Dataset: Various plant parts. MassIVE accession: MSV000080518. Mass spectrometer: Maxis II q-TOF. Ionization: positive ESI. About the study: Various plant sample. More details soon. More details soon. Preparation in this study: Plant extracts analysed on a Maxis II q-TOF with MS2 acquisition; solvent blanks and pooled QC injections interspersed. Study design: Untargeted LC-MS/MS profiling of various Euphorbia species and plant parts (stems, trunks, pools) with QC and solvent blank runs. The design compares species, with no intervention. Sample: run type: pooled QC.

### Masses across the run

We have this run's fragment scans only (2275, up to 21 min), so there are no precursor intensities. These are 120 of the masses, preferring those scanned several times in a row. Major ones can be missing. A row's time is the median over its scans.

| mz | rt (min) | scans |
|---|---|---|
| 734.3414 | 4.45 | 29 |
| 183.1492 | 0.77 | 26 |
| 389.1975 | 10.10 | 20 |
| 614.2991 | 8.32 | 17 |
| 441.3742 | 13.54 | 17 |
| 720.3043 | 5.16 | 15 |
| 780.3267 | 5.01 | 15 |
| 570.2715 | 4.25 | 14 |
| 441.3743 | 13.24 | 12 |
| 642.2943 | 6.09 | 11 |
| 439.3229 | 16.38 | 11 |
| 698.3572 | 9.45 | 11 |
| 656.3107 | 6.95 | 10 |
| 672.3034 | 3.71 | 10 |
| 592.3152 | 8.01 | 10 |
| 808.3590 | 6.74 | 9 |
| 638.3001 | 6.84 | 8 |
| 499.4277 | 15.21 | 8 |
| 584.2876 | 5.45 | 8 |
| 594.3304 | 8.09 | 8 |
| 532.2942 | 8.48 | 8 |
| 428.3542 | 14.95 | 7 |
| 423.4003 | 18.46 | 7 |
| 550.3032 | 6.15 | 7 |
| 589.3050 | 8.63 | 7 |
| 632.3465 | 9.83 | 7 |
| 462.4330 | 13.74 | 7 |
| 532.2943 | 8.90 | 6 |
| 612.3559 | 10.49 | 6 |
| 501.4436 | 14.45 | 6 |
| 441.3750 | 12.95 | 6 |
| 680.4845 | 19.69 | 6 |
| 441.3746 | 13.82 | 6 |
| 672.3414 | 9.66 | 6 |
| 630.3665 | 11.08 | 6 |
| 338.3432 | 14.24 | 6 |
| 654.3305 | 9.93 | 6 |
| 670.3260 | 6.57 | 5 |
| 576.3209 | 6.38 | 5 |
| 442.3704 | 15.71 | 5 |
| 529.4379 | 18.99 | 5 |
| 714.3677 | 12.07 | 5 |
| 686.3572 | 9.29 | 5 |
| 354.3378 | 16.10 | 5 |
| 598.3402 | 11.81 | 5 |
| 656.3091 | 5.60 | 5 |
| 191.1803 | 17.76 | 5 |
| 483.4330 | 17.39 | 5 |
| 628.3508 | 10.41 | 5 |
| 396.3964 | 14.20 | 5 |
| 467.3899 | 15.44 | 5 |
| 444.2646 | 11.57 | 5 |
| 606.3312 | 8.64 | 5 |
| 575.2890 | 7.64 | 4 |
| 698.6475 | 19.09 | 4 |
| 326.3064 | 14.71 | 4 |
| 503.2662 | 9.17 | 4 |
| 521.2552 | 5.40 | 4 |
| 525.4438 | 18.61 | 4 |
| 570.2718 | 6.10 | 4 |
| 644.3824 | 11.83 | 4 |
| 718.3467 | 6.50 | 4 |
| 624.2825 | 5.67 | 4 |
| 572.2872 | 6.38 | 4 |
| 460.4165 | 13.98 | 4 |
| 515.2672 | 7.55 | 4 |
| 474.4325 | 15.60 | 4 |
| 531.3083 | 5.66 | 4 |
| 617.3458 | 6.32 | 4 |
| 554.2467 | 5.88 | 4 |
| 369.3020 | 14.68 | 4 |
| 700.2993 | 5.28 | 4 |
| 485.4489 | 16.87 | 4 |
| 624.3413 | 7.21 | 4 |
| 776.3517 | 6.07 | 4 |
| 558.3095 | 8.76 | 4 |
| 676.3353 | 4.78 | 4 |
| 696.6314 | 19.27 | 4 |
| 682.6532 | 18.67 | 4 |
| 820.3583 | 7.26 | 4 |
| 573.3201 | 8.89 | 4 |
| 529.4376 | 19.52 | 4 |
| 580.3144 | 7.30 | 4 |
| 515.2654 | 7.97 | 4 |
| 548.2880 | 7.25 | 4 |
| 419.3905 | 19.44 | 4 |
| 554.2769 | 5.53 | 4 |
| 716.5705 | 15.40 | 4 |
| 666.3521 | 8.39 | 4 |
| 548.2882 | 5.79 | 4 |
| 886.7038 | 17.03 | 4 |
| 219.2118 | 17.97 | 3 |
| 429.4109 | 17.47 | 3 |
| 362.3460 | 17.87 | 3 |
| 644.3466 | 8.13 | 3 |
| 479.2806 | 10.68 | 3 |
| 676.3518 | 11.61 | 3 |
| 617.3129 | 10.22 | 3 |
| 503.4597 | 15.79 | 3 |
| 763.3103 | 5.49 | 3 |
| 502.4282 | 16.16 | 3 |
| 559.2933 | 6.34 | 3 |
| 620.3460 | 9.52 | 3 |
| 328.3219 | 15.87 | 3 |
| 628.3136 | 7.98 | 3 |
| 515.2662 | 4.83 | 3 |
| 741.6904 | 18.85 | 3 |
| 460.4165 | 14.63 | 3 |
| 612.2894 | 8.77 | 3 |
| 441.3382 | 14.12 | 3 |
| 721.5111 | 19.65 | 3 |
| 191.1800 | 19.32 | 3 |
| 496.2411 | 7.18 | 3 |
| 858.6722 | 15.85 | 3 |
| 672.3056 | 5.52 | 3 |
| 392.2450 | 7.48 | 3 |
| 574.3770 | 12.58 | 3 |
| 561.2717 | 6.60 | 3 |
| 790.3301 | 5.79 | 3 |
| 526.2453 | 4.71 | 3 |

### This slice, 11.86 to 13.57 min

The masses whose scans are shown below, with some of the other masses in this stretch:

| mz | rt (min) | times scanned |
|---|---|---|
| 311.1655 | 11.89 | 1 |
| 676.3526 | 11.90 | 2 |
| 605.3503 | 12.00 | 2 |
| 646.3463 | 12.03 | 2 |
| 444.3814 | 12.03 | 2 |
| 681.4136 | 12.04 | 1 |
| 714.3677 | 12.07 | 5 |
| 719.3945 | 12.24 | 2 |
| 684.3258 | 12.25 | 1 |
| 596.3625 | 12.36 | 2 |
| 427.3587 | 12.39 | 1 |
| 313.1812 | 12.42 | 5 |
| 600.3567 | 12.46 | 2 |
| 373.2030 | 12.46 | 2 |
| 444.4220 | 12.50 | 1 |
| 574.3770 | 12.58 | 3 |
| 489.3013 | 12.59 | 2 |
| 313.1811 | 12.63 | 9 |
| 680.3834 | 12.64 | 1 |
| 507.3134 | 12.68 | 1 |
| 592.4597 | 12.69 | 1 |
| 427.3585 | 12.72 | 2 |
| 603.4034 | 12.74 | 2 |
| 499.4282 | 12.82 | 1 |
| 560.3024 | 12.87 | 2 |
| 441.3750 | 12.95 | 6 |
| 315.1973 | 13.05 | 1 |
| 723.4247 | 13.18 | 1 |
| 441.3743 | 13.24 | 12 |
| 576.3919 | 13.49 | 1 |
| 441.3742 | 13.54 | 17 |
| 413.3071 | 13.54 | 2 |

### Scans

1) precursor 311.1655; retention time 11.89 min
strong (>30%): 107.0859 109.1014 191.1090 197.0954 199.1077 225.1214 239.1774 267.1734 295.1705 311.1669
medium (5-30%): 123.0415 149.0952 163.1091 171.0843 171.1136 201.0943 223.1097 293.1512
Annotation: Best ion formula, uncertain: C20H23O3+.

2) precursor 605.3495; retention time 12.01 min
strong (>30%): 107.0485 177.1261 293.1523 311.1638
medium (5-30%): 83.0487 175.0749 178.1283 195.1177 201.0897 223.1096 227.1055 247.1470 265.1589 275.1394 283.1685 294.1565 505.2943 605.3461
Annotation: Best ion formula, uncertain: C37H49O7+.
Fragment ions:
- m/z 605.3461 C37H49O7+ (precursor)
- m/z 505.2943 C32H41O5+
- m/z 311.1638 C20H23O3+
- m/z 293.1523 C20H21O2+
- m/z 283.1685 C19H23O2+
- m/z 275.1394 C20H19O+
- m/z 265.1589 C19H21O+
- m/z 247.1470 C19H19+
- m/z 227.1055 C15H15O2+
- m/z 223.1096 C16H15O+
- m/z 201.0897 C13H13O2+
- m/z 195.1177 C15H15+
- m/z 177.1261 C12H17O+
- m/z 175.0749 C11H11O2+
- m/z 107.0485 C7H7O+
- m/z 83.0487 C5H7O+

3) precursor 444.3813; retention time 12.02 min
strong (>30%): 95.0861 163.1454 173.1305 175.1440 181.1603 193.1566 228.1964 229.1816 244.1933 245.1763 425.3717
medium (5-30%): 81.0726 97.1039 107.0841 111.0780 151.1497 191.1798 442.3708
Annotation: Best ion formula, uncertain: C29H50NO2+. This scan alone may not settle the call.
Fragment ions:
- m/z 228.1964 C13H26NO2+
- m/z 193.1566 C13H21O+
- m/z 191.1798 C14H23+
- m/z 181.1603 C12H21O+
- m/z 173.1305 C13H17+
- m/z 107.0841 C8H11+
- m/z 95.0861 C7H11+

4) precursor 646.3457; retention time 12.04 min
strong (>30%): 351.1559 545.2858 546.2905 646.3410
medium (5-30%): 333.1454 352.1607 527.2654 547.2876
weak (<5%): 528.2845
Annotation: Ranked ion formulas (unconfirmed): C31H52NO13+ 0.20. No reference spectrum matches.

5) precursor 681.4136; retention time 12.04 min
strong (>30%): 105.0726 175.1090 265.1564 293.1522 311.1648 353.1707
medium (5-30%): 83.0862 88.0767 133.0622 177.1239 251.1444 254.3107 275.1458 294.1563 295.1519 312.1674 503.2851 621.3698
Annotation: Best ion formula, uncertain: C39H57N2O8+. Another ion of the same compound would help confirm this.
Fragment ions:
- m/z 503.2851 C31H39N2O4+
- m/z 311.1648 C20H23O3+
- m/z 275.1458 C13H23O6+
- m/z 251.1444 C18H19O+
- m/z 177.1239 C7H17N2O3+
- m/z 175.1090 C7H15N2O3+
- m/z 133.0622 C4H9N2O3+
- m/z 88.0767 C4H10NO+
- m/z 83.0862 C6H11+

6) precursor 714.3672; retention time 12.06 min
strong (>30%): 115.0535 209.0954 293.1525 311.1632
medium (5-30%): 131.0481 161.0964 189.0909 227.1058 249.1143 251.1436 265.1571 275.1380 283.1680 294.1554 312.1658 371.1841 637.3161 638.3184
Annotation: Ion C42H52NO9+, likely [M+NH4]+ of C42H48O9; structure open.
Fragment ions:
- m/z 637.3161 C40H45O7+ (C2H7NO2 lost)
- m/z 371.1841 C22H27O5+
- m/z 311.1632 C20H23O3+
- m/z 293.1525 C20H21O2+
- m/z 283.1680 C19H23O2+
- m/z 265.1571 C19H21O+
- m/z 251.1436 C18H19O+
- m/z 227.1058 C15H15O2+
- m/z 209.0954 C15H13O+
- m/z 189.0909 C12H13O2+
- m/z 161.0964 C11H13O+
- m/z 131.0481 C9H7O+
- m/z 115.0535 C9H7+

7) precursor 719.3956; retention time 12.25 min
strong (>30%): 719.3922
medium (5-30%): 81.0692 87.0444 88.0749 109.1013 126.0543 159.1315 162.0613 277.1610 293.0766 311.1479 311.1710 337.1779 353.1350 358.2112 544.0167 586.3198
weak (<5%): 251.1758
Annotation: By mass alone: 88.0749 C4H10NO+, 87.0444 C4H7O2+. No confident formula. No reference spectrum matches.

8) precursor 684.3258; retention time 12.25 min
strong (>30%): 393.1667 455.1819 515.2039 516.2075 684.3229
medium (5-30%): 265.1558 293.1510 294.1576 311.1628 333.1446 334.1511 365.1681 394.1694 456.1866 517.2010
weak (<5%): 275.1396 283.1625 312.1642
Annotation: Ranked ion formulas (unconfirmed): C33H50NO14+ 0.10. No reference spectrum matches.

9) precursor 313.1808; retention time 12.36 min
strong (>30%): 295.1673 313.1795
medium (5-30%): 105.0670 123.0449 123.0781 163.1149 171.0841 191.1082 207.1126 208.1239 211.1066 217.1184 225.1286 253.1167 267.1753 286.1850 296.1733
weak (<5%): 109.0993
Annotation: Composition C20H25O3+; not identified further. This scan alone may not settle the call.

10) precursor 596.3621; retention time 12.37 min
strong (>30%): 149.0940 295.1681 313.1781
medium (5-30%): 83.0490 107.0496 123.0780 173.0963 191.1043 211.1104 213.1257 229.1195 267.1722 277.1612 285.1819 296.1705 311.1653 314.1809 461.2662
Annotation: Best ion formula, uncertain: C35H50NO7+.
Fragment ions:
- m/z 461.2662 C30H37O4+
- m/z 313.1781 C20H25O3+
- m/z 311.1653 C20H23O3+
- m/z 295.1681 C20H23O2+
- m/z 285.1819 C19H25O2+
- m/z 267.1722 C19H23O+
- m/z 229.1195 C15H17O2+
- m/z 213.1257 C15H17O+
- m/z 211.1104 C15H15O+
- m/z 191.1043 C12H15O2+
- m/z 173.0963 C12H13O+
- m/z 149.0940 C10H13O+
- m/z 107.0496 C7H7O+
- m/z 83.0490 C5H7O+

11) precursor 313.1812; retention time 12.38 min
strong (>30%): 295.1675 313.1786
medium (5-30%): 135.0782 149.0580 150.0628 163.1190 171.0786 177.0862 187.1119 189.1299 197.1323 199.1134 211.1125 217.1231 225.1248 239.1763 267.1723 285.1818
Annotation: Best ion formula, uncertain: C20H25O3+.
Fragment ions:
- m/z 313.1786 C20H25O3+ (precursor)
- m/z 295.1675 C20H23O2+ (H2O lost)
- m/z 285.1818 C19H25O2+ (CO lost)
- m/z 267.1723 C19H23O+ (CH2O2 lost)
- m/z 239.1763 C18H23+ (C2H2O3 lost)
- m/z 225.1248 C16H17O+ (C4H8O2 lost)
- m/z 217.1231 C14H17O2+ (C6H8O lost)
- m/z 211.1125 C15H15O+
- m/z 199.1134 C14H15O+
- m/z 197.1323 C15H17+
- m/z 187.1119 C13H15O+
- m/z 171.0786 C12H11O+
- m/z 149.0580 C9H9O2+

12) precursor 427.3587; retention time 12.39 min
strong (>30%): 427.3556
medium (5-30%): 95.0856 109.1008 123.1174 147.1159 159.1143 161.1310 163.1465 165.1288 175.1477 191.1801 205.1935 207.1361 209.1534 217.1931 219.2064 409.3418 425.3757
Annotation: Composition C29H47O2+; not identified further. This scan alone may not settle the call.
Fragment ions:
- m/z 427.3556 C29H47O2+ (precursor)
- m/z 409.3418 C29H45O+ (H2O lost)
- m/z 217.1931 C16H25+
- m/z 209.1534 C13H21O2+
- m/z 207.1361 C13H19O2+
- m/z 205.1935 C15H25+
- m/z 191.1801 C14H23+
- m/z 175.1477 C13H19+
- m/z 165.1288 C11H17O+
- m/z 163.1465 C12H19+
- m/z 161.1310 C12H17+
- m/z 147.1159 C11H15+
- m/z 123.1174 C9H15+
- m/z 109.1008 C8H13+
- m/z 95.0856 C7H11+

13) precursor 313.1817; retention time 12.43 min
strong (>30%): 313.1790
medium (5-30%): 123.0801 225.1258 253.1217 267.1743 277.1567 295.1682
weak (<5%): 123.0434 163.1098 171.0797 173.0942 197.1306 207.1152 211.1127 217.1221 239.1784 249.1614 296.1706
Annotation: Best ion formula, uncertain: C20H25O3+.
Fragment ions:
- m/z 313.1790 C20H25O3+ (precursor)
- m/z 295.1682 C20H23O2+ (H2O lost)
- m/z 277.1567 C20H21O+ (2 H2O lost)
- m/z 267.1743 C19H23O+ (CH2O2 lost)
- m/z 253.1217 C17H17O2+ (C3H8O lost)
- m/z 249.1614 C19H21+ (CH2O2 + H2O lost)
- m/z 239.1784 C18H23+ (C2H2O3 lost)
- m/z 225.1258 C16H17O+ (C4H8O2 lost)
- m/z 217.1221 C14H17O2+ (C6H8O lost)
- m/z 211.1127 C15H15O+
- m/z 207.1152 C16H15+
- m/z 197.1306 C15H17+
- m/z 173.0942 C12H13O+
- m/z 171.0797 C12H11O+
- m/z 163.1098 C11H15O+
- m/z 123.0801 C8H11O+
- m/z 123.0434 C7H7O2+

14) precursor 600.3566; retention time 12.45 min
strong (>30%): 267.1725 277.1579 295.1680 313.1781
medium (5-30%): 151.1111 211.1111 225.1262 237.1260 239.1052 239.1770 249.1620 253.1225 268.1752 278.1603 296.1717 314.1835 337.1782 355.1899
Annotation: Ion C34H50NO8+, likely [M+NH4]+ of C34H46O8; structure open. Class: Prenol lipids. This scan alone may not settle the call.
Fragment ions:
- m/z 355.1899 C22H27O4+
- m/z 337.1782 C22H25O3+
- m/z 313.1781 C20H25O3+
- m/z 295.1680 C20H23O2+
- m/z 277.1579 C20H21O+
- m/z 267.1725 C19H23O+
- m/z 253.1225 C17H17O2+
- m/z 249.1620 C19H21+
- m/z 239.1770 C18H23+
- m/z 239.1052 C16H15O2+
- m/z 237.1260 C17H17O+
- m/z 225.1262 C16H17O+
- m/z 211.1111 C15H15O+
- m/z 151.1111 C10H15O+

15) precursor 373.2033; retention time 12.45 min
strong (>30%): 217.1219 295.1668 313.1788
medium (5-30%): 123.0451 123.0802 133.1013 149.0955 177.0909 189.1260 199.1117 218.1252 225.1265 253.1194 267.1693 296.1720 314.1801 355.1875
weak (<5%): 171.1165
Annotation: Ion C22H29O5+, likely [M+H]+ of C22H28O5; structure open.
Fragment ions:
- m/z 355.1875 C22H27O4+ (H2O lost)
- m/z 313.1788 C20H25O3+ (C2H4O2 lost)
- m/z 295.1668 C20H23O2+ (C2H6O3 lost)
- m/z 253.1194 C17H17O2+
- m/z 225.1265 C16H17O+
- m/z 217.1219 C14H17O2+
- m/z 199.1117 C14H15O+
- m/z 189.1260 C13H17O+
- m/z 177.0909 C11H13O2+
- m/z 171.1165 C13H15+
- m/z 149.0955 C10H13O+
- m/z 133.1013 C10H13+
- m/z 123.0802 C8H11O+
- m/z 123.0451 C7H7O2+

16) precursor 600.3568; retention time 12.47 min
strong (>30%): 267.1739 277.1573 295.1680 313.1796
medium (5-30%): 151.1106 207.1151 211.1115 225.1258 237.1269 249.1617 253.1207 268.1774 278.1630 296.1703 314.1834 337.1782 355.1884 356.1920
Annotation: Ion C34H50NO8+, likely [M+NH4]+ of C34H46O8; structure open. Class: Prenol lipids. This scan alone may not settle the call.
Fragment ions:
- m/z 355.1884 C22H27O4+
- m/z 337.1782 C22H25O3+
- m/z 313.1796 C20H25O3+
- m/z 295.1680 C20H23O2+
- m/z 277.1573 C20H21O+
- m/z 267.1739 C19H23O+
- m/z 253.1207 C17H17O2+
- m/z 249.1617 C19H21+
- m/z 237.1269 C17H17O+
- m/z 225.1258 C16H17O+
- m/z 211.1115 C15H15O+
- m/z 207.1151 C16H15+
- m/z 151.1106 C10H15O+

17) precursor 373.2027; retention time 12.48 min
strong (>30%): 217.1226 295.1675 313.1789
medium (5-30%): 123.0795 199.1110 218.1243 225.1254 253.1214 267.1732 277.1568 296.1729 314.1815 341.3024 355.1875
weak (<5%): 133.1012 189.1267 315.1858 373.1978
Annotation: Ion C22H29O5+, likely [M+H]+ of C22H28O5; structure open.
Fragment ions:
- m/z 373.1978 C22H29O5+ (precursor)
- m/z 355.1875 C22H27O4+ (H2O lost)
- m/z 313.1789 C20H25O3+ (C2H4O2 lost)
- m/z 295.1675 C20H23O2+ (C2H6O3 lost)
- m/z 277.1568 C20H21O+
- m/z 267.1732 C19H23O+
- m/z 253.1214 C17H17O2+
- m/z 225.1254 C16H17O+
- m/z 217.1226 C14H17O2+
- m/z 199.1110 C14H15O+
- m/z 189.1267 C13H17O+
- m/z 133.1012 C10H13+
- m/z 123.0795 C8H11O+

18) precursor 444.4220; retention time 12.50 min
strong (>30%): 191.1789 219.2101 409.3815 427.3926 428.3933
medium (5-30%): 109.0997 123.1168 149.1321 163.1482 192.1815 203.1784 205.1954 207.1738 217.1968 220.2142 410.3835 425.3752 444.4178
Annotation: Best ion formula, uncertain: C30H54NO+. Another ion of the same compound would help confirm this.
Fragment ions:
- m/z 444.4178 C30H54NO+ (precursor)
- m/z 427.3926 C30H51O+ (NH3 lost)
- m/z 409.3815 C30H49+ (H2O + NH3 lost)
- m/z 219.2101 C16H27+
- m/z 217.1968 C16H25+
- m/z 207.1738 C14H23O+
- m/z 205.1954 C15H25+
- m/z 203.1784 C15H23+
- m/z 191.1789 C14H23+
- m/z 163.1482 C12H19+
- m/z 149.1321 C11H17+
- m/z 123.1168 C9H15+
- m/z 109.0997 C8H13+

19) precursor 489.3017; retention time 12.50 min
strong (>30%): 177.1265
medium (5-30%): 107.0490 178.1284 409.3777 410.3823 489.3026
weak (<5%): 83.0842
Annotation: Best ion formula, uncertain: C32H41O4+. Another ion of the same compound would help confirm this.
Fragment ions:
- m/z 489.3026 C32H41O4+ (precursor)
- m/z 177.1265 C12H17O+
- m/z 107.0490 C7H7O+
- m/z 83.0842 C6H11+

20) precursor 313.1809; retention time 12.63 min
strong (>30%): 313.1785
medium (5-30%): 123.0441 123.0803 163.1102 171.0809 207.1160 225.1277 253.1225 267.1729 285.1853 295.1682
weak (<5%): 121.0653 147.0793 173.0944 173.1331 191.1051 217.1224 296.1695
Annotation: Best ion formula, uncertain: C20H25O3+.
Fragment ions:
- m/z 313.1785 C20H25O3+ (precursor)
- m/z 295.1682 C20H23O2+ (H2O lost)
- m/z 285.1853 C19H25O2+ (CO lost)
- m/z 267.1729 C19H23O+ (CH2O2 lost)
- m/z 253.1225 C17H17O2+ (C3H8O lost)
- m/z 225.1277 C16H17O+ (C4H8O2 lost)
- m/z 217.1224 C14H17O2+ (C6H8O lost)
- m/z 207.1160 C16H15+
- m/z 191.1051 C12H15O2+
- m/z 173.1331 C13H17+
- m/z 173.0944 C12H13O+
- m/z 171.0809 C12H11O+
- m/z 163.1102 C11H15O+
- m/z 147.0793 C10H11O+
- m/z 123.0803 C8H11O+
- m/z 123.0441 C7H7O2+
- m/z 121.0653 C8H9O+

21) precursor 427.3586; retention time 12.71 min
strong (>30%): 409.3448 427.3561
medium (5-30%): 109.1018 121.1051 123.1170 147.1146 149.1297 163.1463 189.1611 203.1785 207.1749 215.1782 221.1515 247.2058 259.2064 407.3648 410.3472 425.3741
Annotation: Ion C29H47O2+, likely [M+H]+ of C29H46O2; structure open.
Fragment ions:
- m/z 427.3561 C29H47O2+ (precursor)
- m/z 409.3448 C29H45O+ (H2O lost)
- m/z 259.2064 C18H27O+
- m/z 247.2058 C17H27O+
- m/z 221.1515 C14H21O2+
- m/z 215.1782 C16H23+
- m/z 207.1749 C14H23O+
- m/z 203.1785 C15H23+
- m/z 163.1463 C12H19+
- m/z 147.1146 C11H15+
- m/z 123.1170 C9H15+
- m/z 109.1018 C8H13+

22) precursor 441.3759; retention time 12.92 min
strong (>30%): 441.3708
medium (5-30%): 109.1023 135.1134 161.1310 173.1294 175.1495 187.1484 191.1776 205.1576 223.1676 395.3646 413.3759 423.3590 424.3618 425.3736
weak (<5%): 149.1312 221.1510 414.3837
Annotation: Best ion formula, uncertain: C30H49O2+.
Fragment ions:
- m/z 441.3708 C30H49O2+ (precursor)
- m/z 423.3590 C30H47O+ (H2O lost)
- m/z 413.3759 C29H49O+ (CO lost)
- m/z 395.3646 C29H47+ (CH2O2 lost)
- m/z 223.1676 C14H23O2+
- m/z 221.1510 C14H21O2+
- m/z 205.1576 C14H21O+
- m/z 191.1776 C14H23+
- m/z 187.1484 C14H19+
- m/z 175.1495 C13H19+
- m/z 161.1310 C12H17+
- m/z 149.1312 C11H17+
- m/z 109.1023 C8H13+

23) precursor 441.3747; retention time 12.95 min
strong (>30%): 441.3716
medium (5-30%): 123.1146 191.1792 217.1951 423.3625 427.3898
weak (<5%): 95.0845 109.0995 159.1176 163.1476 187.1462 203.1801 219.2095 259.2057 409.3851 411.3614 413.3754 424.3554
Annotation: Ion C30H49O2+, likely [M+H]+ of C30H48O2; structure open. Class: Prenol lipids.
Fragment ions:
- m/z 441.3716 C30H49O2+ (precursor)
- m/z 423.3625 C30H47O+ (H2O lost)
- m/z 413.3754 C29H49O+ (CO lost)
- m/z 411.3614 C29H47O+ (CH2O lost)
- m/z 259.2057 C18H27O+
- m/z 219.2095 C16H27+
- m/z 217.1951 C16H25+
- m/z 203.1801 C15H23+
- m/z 191.1792 C14H23+
- m/z 187.1462 C14H19+
- m/z 163.1476 C12H19+
- m/z 159.1176 C12H15+
- m/z 109.0995 C8H13+
- m/z 95.0845 C7H11+

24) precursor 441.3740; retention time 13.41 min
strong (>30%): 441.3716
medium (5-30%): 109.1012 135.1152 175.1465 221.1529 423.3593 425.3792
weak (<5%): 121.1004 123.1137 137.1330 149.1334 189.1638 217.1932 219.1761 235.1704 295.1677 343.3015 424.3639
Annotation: Ion C30H49O2+, likely [M+H]+ of C30H48O2; structure open.
Fragment ions:
- m/z 441.3716 C30H49O2+ (precursor)
- m/z 423.3593 C30H47O+ (H2O lost)
- m/z 343.3015 C24H39O+ (C6H10O lost)
- m/z 235.1704 C15H23O2+
- m/z 221.1529 C14H21O2+
- m/z 219.1761 C15H23O+
- m/z 217.1932 C16H25+
- m/z 189.1638 C14H21+
- m/z 175.1465 C13H19+
- m/z 149.1334 C11H17+
- m/z 137.1330 C10H17+
- m/z 135.1152 C10H15+
- m/z 121.1004 C9H13+
- m/z 109.1012 C8H13+

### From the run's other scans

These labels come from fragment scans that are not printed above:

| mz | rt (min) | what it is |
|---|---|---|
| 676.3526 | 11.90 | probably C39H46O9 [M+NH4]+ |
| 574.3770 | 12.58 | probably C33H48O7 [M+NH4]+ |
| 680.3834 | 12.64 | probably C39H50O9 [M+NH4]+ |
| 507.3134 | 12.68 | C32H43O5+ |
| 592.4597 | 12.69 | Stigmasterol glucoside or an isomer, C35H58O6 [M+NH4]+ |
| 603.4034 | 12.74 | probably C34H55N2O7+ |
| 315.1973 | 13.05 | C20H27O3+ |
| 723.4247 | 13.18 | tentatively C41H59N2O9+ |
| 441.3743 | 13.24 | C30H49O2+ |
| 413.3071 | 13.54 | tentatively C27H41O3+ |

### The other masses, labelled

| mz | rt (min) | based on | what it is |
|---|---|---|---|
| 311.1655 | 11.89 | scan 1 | tentatively C20H23O3+ |
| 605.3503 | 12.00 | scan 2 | tentatively C37H49O7+ |
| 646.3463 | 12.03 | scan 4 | unknown |
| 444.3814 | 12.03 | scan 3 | tentatively C29H50NO2+ |
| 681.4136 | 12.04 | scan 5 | tentatively C39H57N2O8+ |
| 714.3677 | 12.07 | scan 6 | probably C42H48O9 [M+NH4]+ |
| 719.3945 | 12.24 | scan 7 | unknown |
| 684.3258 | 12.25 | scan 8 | unknown |
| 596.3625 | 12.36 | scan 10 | tentatively C35H50NO7+ |
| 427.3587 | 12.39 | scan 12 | probably C29H47O2+ |
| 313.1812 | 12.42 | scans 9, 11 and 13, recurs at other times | probably C20H25O3+ (perhaps background, or a peak's tail) |
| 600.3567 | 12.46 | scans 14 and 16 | probably C34H46O8 [M+NH4]+ |
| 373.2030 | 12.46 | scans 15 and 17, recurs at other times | probably C22H28O5 [M+H]+ (perhaps background, or a peak's tail) |
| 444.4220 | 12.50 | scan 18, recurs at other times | tentatively C30H54NO+ (perhaps background, or a peak's tail) |
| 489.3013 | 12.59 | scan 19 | tentatively C32H41O4+ |
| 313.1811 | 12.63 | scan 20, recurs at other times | tentatively C20H25O3+ (perhaps background, or a peak's tail) |
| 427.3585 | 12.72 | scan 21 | probably C29H46O2 [M+H]+ |
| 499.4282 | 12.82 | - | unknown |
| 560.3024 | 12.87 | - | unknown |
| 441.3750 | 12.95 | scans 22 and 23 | probably C30H48O2 [M+H]+ |
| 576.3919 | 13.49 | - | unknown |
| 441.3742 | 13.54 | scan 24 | probably C30H48O2 [M+H]+ |